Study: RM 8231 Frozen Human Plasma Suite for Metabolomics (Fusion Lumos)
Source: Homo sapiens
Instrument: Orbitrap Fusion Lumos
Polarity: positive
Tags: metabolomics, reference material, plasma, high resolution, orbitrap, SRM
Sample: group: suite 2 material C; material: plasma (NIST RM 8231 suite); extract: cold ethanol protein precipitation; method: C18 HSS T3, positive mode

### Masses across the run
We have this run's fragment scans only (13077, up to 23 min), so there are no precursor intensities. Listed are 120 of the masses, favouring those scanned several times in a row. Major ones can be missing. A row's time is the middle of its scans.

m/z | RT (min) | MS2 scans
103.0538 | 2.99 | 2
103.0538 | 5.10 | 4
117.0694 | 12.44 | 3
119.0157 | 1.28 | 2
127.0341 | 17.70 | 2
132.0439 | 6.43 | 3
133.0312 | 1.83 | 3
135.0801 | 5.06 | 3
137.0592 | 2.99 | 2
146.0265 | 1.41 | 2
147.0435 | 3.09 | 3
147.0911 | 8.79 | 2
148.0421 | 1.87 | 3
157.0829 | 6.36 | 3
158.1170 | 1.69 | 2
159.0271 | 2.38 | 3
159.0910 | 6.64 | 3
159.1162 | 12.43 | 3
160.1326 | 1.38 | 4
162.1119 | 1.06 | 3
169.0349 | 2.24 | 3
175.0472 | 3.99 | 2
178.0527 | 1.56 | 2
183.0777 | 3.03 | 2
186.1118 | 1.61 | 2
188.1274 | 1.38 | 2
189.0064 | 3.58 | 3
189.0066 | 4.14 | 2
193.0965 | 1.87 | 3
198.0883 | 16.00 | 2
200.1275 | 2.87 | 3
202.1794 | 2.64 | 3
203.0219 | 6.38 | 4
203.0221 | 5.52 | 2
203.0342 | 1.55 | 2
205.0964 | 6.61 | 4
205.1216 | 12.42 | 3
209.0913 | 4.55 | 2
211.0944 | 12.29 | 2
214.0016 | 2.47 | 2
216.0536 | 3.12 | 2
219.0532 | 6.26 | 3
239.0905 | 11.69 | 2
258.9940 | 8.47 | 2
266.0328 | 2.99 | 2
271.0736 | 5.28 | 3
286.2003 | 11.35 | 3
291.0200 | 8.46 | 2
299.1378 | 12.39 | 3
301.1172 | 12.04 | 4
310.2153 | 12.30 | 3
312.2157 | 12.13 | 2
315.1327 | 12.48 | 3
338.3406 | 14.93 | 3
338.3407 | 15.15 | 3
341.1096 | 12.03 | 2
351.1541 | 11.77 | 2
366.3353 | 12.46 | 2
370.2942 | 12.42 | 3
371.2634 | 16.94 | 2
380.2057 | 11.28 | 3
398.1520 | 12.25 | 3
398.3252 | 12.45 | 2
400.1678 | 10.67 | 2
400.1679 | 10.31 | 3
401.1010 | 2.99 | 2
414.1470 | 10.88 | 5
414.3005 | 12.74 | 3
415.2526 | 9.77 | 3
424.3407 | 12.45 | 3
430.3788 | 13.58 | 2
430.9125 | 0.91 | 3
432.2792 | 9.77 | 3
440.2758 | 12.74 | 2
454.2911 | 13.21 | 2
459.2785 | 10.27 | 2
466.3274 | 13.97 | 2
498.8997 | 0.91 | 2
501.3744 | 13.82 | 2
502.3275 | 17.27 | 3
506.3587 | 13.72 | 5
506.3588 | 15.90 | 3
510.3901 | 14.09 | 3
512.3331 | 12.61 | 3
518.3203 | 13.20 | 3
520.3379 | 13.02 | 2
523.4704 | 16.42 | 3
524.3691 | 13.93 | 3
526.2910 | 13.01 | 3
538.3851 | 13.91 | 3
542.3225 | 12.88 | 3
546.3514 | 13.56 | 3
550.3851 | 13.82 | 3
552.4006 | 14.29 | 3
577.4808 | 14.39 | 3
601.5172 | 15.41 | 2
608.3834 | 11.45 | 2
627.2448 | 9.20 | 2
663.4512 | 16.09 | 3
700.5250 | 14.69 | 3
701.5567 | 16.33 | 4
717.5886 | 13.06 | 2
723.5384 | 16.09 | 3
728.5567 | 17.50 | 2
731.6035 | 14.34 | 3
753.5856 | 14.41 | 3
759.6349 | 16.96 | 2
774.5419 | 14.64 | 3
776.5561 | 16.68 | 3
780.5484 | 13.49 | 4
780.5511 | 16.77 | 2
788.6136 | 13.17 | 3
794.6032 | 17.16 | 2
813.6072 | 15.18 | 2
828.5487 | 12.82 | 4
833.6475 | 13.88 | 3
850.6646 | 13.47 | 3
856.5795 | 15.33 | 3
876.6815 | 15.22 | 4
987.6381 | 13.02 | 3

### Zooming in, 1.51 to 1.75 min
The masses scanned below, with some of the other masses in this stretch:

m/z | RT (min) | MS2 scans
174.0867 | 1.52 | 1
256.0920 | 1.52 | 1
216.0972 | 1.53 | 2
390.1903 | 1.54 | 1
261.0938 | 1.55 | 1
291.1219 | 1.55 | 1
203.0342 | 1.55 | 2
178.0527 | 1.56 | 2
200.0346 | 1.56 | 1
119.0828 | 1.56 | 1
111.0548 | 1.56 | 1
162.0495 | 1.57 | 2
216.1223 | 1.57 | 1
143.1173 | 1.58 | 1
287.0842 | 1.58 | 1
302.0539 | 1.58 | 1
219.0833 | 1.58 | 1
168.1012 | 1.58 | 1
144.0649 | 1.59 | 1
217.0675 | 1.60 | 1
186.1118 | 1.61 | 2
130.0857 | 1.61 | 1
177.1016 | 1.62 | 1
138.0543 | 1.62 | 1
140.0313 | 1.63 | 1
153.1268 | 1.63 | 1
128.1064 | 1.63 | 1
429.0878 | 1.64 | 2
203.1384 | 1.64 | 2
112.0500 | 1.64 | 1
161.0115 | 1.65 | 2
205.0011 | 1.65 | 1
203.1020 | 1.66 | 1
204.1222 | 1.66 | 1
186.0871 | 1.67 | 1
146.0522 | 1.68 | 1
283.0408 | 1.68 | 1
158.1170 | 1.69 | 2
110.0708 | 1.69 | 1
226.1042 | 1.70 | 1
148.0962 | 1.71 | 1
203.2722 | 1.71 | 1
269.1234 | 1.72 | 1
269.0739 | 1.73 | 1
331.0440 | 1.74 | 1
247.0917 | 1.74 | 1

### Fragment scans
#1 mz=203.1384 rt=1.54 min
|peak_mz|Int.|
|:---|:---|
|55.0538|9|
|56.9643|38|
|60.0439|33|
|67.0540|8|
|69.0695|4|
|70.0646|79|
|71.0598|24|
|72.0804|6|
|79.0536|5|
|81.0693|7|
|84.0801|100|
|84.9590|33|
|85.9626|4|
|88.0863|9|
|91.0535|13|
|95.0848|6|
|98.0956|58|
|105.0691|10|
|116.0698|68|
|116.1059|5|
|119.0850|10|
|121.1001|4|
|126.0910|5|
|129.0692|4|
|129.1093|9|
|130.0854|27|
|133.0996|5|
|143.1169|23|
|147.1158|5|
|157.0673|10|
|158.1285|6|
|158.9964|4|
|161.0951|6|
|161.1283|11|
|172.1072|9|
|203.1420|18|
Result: Best ion formula, uncertain: C9H19N2O3+. (p = 0.70).
Assigned peaks:
- 161.1283: C7H17N2O2+
- 143.1169: C7H15N2O+
- 130.0854: C6H12NO2+
- 126.0910: C7H12NO+
- 116.1059: C6H14NO+
- 116.0698: C5H10NO2+
- 105.0691: C8H9+
- 98.0956: C6H12N+
- 95.0848: C7H11+
- 91.0535: C7H7+
- 84.0801: C5H10N+
- 81.0693: C6H9+
- 79.0536: C6H7+
- 72.0804: C4H10N+
- 71.0598: C3H7N2+
- 70.0646: C4H8N+
- 69.0695: C5H9+
- 67.0540: C5H7+
- 60.0439: C2H6NO+
- 55.0538: C4H7+

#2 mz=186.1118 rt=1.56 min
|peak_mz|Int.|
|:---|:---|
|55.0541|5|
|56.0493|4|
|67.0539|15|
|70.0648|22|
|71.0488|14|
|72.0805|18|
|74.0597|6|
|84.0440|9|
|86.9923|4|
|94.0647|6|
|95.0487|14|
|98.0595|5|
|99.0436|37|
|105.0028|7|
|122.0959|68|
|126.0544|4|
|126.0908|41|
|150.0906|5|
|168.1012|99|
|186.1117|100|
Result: Ion formula C9H16NO3+; adduct and structure open. (p = 0.99).
Assigned peaks:
- 186.1117: precursor
- 168.1012: C9H14NO2+
- 150.0906: C9H12NO+
- 126.0908: C7H12NO+
- 126.0544: C6H8NO2+
- 122.0959: C8H12N+
- 99.0436: C5H7O2+
- 98.0595: C5H8NO+
- 95.0487: C6H7O+
- 94.0647: C6H8N+
- 84.0440: C4H6NO+
- 74.0597: C3H8NO+
- 72.0805: C4H10N+
- 71.0488: C4H7O+
- 70.0648: C4H8N+
- 67.0539: C5H7+
- 56.0493: C3H6N+
- 55.0541: C4H7+

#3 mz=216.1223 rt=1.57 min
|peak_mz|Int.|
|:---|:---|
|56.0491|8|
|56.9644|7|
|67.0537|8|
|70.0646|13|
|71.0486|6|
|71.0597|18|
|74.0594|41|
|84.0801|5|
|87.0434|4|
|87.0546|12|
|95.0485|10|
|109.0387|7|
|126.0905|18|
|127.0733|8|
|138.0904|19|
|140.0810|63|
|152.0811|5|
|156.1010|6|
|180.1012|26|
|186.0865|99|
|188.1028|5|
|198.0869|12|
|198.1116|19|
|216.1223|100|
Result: Ion formula C10H18NO4+; adduct and structure open. (p = 0.99).
Assigned peaks:
- 216.1223: precursor
- 198.1116: C10H16NO3+
- 198.0869: C10H14O4+•
- 180.1012: C10H14NO2+
- 156.1010: C8H14NO2+
- 138.0904: C8H12NO+
- 126.0905: C7H12NO+
- 95.0485: C6H7O+
- 87.0434: C4H7O2+
- 84.0801: C5H10N+
- 74.0594: C3H8NO+
- 71.0486: C4H7O+
- 70.0646: C4H8N+
- 67.0537: C5H7+
- 56.0491: C3H6N+

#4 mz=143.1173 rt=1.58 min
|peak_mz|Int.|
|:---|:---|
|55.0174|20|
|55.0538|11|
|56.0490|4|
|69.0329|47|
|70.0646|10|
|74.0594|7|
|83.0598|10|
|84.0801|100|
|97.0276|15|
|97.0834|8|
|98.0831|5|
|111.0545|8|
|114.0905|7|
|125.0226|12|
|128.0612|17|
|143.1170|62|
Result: Ion C7H15N2O+, likely [M+H]+ of C7H14N2O; structure open. (p = 0.70).
Assigned peaks:
- 143.1170: precursor
- 114.0905: C6H12NO+
- 84.0801: C5H10N+
- 83.0598: C4H7N2+
- 74.0594: C3H8NO+
- 70.0646: C4H8N+
- 69.0329: C4H5O+
- 56.0490: C3H6N+
- 55.0538: C4H7+
- 55.0174: C3H3O+

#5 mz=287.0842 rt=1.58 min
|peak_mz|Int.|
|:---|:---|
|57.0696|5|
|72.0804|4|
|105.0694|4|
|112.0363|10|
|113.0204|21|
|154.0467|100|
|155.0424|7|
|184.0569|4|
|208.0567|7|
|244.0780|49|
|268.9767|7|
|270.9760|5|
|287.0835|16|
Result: Ion C9H16N2NaO7+, likely [M+Na]+ of C9H16N2O7; structure open. (p = 0.71).
Assigned peaks:
- 287.0835: precursor
- 244.0780: C8H15NNaO6+
- 208.0567: C8H11NNaO4+
- 184.0569: C6H11NNaO4+
- 155.0424: C4H8N2NaO3+
- 154.0467: C5H9NNaO3+
- 113.0204: C3H6NaO3+
- 112.0363: C3H7NNaO2+
- 105.0694: C8H9+
- 72.0804: C4H10N+
- 57.0696: C4H9+

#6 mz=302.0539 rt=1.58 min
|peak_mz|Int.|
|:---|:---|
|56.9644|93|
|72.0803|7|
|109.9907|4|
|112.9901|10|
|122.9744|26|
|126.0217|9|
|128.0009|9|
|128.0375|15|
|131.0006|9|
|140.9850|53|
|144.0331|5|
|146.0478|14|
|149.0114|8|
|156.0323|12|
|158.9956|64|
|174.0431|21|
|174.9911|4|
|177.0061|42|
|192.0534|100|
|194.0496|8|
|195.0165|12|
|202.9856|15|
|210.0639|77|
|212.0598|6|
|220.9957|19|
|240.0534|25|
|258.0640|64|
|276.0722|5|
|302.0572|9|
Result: Likely calcium adduct ion: CaC10H16NO7+. (p = 0.76)

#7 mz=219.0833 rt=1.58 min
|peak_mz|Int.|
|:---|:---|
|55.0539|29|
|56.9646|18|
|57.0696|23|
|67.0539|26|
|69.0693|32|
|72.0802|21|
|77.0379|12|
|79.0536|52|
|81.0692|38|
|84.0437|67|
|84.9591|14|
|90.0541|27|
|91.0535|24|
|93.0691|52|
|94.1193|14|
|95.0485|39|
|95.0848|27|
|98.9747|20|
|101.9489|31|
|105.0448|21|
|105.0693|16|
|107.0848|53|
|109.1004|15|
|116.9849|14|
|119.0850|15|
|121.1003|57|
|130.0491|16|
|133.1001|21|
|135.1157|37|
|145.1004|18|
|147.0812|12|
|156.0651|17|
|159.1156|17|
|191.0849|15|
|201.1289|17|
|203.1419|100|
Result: Small ions: 159.1156 C12H15+, 145.1004 C11H13+, 133.1001 C10H13+, 121.1003 C9H13+, 119.0850 C9H11+, 107.0848 C8H11+, 105.0693 C8H9+, 95.0848 C7H11+, 95.0485 C6H7O+, 93.0691 C7H9+, 91.0535 C7H7+, 90.0541 C3H8NO2+, 84.0437 C4H6NO+, 81.0692 C6H9+, 79.0536 C6H7+, 77.0379 C6H5+, 72.0802 C4H10N+, 69.0693 C5H9+, 67.0539 C5H7+, 57.0696 C4H9+, 55.0539 C4H7+. Possible markers: 91.0535 (benzyl or tropylium), 84.0437 (glutamate or glutamine fragment). No confident formula. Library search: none.

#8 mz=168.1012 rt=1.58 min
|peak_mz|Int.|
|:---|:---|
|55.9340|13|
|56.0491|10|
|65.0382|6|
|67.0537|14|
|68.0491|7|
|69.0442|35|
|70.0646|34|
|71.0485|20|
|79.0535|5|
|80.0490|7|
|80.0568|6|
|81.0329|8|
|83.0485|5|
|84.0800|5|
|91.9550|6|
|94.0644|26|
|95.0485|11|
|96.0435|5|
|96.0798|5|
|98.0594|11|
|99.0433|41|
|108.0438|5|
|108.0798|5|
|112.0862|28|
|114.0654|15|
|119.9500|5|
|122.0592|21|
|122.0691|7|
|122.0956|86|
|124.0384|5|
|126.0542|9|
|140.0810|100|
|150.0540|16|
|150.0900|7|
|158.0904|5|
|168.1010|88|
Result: Ion formula C9H14NO2+; adduct and structure open. (p = 0.97).
Assigned peaks:
- 168.1010: precursor
- 150.0900: C9H12NO+
- 126.0542: C6H8NO2+
- 124.0384: C6H6NO2+
- 122.0956: C8H12N+
- 122.0592: C7H8NO+
- 108.0798: C7H10N+
- 108.0438: C6H6NO+
- 99.0433: C5H7O2+
- 98.0594: C5H8NO+
- 96.0798: C6H10N+
- 96.0435: C5H6NO+
- 95.0485: C6H7O+
- 94.0644: C6H8N+
- 84.0800: C5H10N+
- 83.0485: C5H7O+
- 81.0329: C5H5O+
- 80.0490: C5H6N+
- 79.0535: C6H7+
- 71.0485: C4H7O+
- 70.0646: C4H8N+
- 68.0491: C4H6N+
- 67.0537: C5H7+
- 65.0382: C5H5+
- 56.0491: C3H6N+

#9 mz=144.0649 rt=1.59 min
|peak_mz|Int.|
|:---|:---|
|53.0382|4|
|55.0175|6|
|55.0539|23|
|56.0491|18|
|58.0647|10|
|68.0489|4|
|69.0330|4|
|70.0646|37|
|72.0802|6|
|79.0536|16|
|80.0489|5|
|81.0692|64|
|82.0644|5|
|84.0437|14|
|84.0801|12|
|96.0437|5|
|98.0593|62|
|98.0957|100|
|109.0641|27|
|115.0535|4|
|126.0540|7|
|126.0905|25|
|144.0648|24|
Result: Ion formula C6H10NO3+; adduct and structure open.

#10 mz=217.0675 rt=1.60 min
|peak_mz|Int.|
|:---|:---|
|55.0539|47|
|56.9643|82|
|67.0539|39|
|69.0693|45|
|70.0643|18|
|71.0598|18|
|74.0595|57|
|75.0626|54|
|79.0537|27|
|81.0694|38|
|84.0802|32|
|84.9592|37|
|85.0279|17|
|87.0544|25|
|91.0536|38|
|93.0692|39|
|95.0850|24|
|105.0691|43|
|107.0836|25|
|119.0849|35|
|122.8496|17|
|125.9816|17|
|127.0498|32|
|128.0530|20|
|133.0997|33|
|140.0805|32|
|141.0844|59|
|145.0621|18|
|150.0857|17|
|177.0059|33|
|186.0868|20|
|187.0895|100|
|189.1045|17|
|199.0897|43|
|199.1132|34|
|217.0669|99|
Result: Small ions: 140.0805 C6H10N3O+, 127.0498 C5H7N2O2+, 119.0849 C9H11+, 105.0691 C8H9+, 93.0692 C7H9+, 91.0536 C7H7+, 87.0544 C3H7N2O+, 79.0537 C6H7+, 74.0595 C3H8NO+, 71.0598 C3H7N2+, 70.0643 C4H8N+, 67.0539 C5H7+, 55.0539 C4H7+. Possible markers: 91.0536 (benzyl or tropylium), 70.0643 (proline immonium). No confident formula. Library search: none.

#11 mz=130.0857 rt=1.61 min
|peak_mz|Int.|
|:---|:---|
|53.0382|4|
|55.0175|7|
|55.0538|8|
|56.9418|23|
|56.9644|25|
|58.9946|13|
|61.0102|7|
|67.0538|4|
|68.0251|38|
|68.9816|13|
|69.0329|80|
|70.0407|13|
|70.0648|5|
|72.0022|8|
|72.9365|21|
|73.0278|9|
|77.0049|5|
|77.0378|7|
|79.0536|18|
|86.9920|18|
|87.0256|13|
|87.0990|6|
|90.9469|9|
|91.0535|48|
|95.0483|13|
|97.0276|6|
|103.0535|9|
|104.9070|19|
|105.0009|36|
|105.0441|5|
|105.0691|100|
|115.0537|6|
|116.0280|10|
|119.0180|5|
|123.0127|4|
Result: Ion formula C6H12NO2+; adduct and structure open. This scan alone may not settle the call. Some main peaks are unassigned, so the spectrum may be mixed.

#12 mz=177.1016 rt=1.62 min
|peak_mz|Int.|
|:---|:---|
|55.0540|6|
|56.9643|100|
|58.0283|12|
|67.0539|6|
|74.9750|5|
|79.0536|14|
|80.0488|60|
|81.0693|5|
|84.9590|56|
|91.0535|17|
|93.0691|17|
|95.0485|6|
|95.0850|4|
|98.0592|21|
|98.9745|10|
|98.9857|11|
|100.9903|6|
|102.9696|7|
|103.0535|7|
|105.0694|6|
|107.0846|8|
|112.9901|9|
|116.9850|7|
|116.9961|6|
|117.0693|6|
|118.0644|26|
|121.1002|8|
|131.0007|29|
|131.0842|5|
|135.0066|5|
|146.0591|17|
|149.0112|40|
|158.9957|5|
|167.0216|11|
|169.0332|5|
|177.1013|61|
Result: Ion formula C10H13N2O+; adduct and structure open. Some main peaks are unassigned, so the spectrum may be mixed.

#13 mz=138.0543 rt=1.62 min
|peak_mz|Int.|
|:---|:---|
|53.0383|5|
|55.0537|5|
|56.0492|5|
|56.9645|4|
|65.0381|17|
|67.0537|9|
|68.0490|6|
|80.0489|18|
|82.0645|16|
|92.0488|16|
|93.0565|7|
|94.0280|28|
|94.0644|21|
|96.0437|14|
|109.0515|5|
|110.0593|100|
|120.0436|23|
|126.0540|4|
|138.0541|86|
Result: Ion formula C7H8NO2+; adduct and structure open. (p = 1.00).
Assigned peaks:
- 138.0541: precursor
- 120.0436: C7H6NO+
- 110.0593: C6H8NO+
- 96.0437: C5H6NO+
- 94.0644: C6H8N+
- 94.0280: C5H4NO+
- 92.0488: C6H6N+
- 82.0645: C5H8N+
- 80.0489: C5H6N+
- 68.0490: C4H6N+
- 67.0537: C5H7+
- 65.0381: C5H5+
- 56.0492: C3H6N+
- 55.0537: C4H7+
- 53.0383: C4H5+

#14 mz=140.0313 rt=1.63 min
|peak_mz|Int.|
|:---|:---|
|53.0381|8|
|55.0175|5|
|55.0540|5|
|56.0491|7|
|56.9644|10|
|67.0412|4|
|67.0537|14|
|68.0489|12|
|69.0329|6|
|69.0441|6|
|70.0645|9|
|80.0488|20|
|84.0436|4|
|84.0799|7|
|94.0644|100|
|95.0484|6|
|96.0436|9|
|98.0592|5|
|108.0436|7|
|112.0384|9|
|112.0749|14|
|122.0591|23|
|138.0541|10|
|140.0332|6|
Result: Best ion formula, uncertain: C6H6NO3+. Some main peaks are unassigned, so the spectrum may be mixed.

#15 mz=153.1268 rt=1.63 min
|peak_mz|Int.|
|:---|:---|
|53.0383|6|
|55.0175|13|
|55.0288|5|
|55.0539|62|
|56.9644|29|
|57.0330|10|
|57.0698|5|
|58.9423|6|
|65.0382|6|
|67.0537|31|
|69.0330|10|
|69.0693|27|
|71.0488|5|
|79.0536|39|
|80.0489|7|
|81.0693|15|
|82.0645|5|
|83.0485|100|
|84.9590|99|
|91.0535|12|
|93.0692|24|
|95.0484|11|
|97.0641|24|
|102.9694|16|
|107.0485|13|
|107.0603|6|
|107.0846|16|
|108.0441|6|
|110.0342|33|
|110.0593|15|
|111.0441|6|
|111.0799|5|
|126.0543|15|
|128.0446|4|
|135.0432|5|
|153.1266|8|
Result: Ion C10H17O+, likely [M+H]+ of C10H16O; structure open. (p = 0.72).
Assigned peaks:
- 153.1266: precursor
- 111.0799: C7H11O+
- 107.0846: C8H11+
- 97.0641: C6H9O+
- 95.0484: C6H7O+
- 93.0692: C7H9+
- 91.0535: C7H7+
- 83.0485: C5H7O+
- 81.0693: C6H9+
- 79.0536: C6H7+
- 71.0488: C4H7O+
- 69.0693: C5H9+
- 69.0330: C4H5O+
- 67.0537: C5H7+
- 65.0382: C5H5+
- 57.0698: C4H9+
- 57.0330: C3H5O+
- 55.0539: C4H7+
- 55.0175: C3H3O+
- 53.0383: C4H5+
Ranked candidates for C10H16O [M+H]+:
- 2,4-Decadienal, CCCCCC=CC=CC=O (24%)
- dec-1-en-4-yn-3-ol, C=CC(O)C#CCCCCC (5%)
- something else (71%)

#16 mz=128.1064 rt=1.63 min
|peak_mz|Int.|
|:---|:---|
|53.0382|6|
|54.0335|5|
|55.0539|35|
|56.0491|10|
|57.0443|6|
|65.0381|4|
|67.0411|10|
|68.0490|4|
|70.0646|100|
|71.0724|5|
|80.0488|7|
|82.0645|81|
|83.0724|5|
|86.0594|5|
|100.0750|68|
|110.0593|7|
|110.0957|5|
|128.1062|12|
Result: Ion formula C7H14NO+; adduct and structure open. (p = 0.92).
Assigned peaks:
- 128.1062: precursor
- 110.0957: C7H12N+
- 100.0750: C5H10NO+
- 86.0594: C4H8NO+
- 82.0645: C5H8N+
- 80.0488: C5H6N+
- 70.0646: C4H8N+
- 68.0490: C4H6N+
- 65.0381: C5H5+
- 56.0491: C3H6N+
- 55.0539: C4H7+
- 54.0335: C3H4N+
- 53.0382: C4H5+

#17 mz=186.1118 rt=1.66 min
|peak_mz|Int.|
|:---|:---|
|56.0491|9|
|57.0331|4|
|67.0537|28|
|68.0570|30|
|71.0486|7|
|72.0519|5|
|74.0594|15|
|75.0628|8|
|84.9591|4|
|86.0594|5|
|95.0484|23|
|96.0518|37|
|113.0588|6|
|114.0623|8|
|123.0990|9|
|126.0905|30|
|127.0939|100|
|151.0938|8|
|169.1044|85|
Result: Ion formula C9H16NO3+; adduct and structure open. This scan alone may not settle the call. Some main peaks are unassigned, so the spectrum may be mixed.

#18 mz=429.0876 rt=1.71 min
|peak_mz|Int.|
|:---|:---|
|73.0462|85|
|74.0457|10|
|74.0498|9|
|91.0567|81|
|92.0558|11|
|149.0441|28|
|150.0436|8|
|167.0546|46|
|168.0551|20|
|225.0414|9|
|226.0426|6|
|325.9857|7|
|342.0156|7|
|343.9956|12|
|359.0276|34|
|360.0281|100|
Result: Reads as siloxane background ion. This scan alone may not settle the call. (p = 0.93)

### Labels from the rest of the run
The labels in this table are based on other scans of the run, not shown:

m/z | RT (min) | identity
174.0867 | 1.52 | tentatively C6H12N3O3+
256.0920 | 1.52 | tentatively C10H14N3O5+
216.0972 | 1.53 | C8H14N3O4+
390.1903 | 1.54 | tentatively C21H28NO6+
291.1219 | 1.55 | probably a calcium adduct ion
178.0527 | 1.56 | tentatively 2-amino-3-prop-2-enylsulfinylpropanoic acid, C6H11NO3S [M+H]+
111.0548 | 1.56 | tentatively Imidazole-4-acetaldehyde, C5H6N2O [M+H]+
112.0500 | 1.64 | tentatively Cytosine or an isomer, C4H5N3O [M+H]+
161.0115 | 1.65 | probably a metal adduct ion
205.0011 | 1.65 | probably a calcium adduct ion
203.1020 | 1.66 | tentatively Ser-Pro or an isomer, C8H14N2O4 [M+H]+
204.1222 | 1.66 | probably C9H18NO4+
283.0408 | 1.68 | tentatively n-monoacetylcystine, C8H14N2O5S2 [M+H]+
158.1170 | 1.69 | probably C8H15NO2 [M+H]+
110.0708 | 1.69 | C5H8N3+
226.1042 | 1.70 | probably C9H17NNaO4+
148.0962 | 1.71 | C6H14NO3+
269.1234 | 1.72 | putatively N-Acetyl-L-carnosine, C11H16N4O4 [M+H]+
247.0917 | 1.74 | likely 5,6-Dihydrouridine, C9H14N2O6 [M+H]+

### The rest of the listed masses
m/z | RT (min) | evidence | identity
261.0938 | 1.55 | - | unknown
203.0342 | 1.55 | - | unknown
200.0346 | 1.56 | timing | probably [M+Na]+ of the molecule that gives 178.0527 (tentatively 2-amino-3-prop-2-enylsulfinylpropanoic acid)
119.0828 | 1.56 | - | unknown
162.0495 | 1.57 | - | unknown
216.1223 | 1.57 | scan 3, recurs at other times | C10H18NO4+ (perhaps background, or a peak's tail)
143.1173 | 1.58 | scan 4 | probably C7H14N2O [M+H]+
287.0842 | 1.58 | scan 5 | probably C9H16N2O7 [M+Na]+
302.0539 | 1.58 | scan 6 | probably a calcium adduct ion
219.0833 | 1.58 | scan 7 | unknown
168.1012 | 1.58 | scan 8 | C9H14NO2+
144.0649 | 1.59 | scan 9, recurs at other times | probably C6H10NO3+ (perhaps background, or a peak's tail)
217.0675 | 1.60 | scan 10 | unknown
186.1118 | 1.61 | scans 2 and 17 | C9H16NO3+
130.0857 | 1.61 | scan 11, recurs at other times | probably C6H12NO2+ (the spectrum may be mixed) (perhaps background, or a peak's tail)
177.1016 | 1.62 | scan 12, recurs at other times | probably C10H13N2O+ (the spectrum may be mixed) (perhaps background, or a peak's tail)
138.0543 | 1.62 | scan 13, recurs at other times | C7H8NO2+ (perhaps background, or a peak's tail)
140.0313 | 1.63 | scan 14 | tentatively C6H6NO3+ (the spectrum may be mixed)
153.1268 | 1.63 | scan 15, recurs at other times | probably C10H16O [M+H]+ (perhaps background, or a peak's tail)
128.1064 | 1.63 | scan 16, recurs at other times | C7H14NO+ (perhaps background, or a peak's tail)
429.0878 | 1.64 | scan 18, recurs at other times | probably a siloxane background ion (perhaps background, or a peak's tail)
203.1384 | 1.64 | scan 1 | tentatively C9H19N2O3+
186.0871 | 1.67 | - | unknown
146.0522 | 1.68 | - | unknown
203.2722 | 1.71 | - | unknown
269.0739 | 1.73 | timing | probably [M+Na]+ of the molecule that gives 247.0917 (likely 5,6-Dihydrouridine)
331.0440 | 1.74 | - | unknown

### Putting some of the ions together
- At 1.56 min, 2 masses probably come from one molecule, tentatively 2-amino-3-prop-2-enylsulfinylpropanoic acid (C6H11NO3S): 178.0527 [M+H]+ and 200.0346 [M+Na]+.
- At 1.74 min, 2 masses probably come from one molecule, likely 5,6-Dihydrouridine (C9H14N2O6): 247.0917 [M+H]+ and 269.0739 [M+Na]+.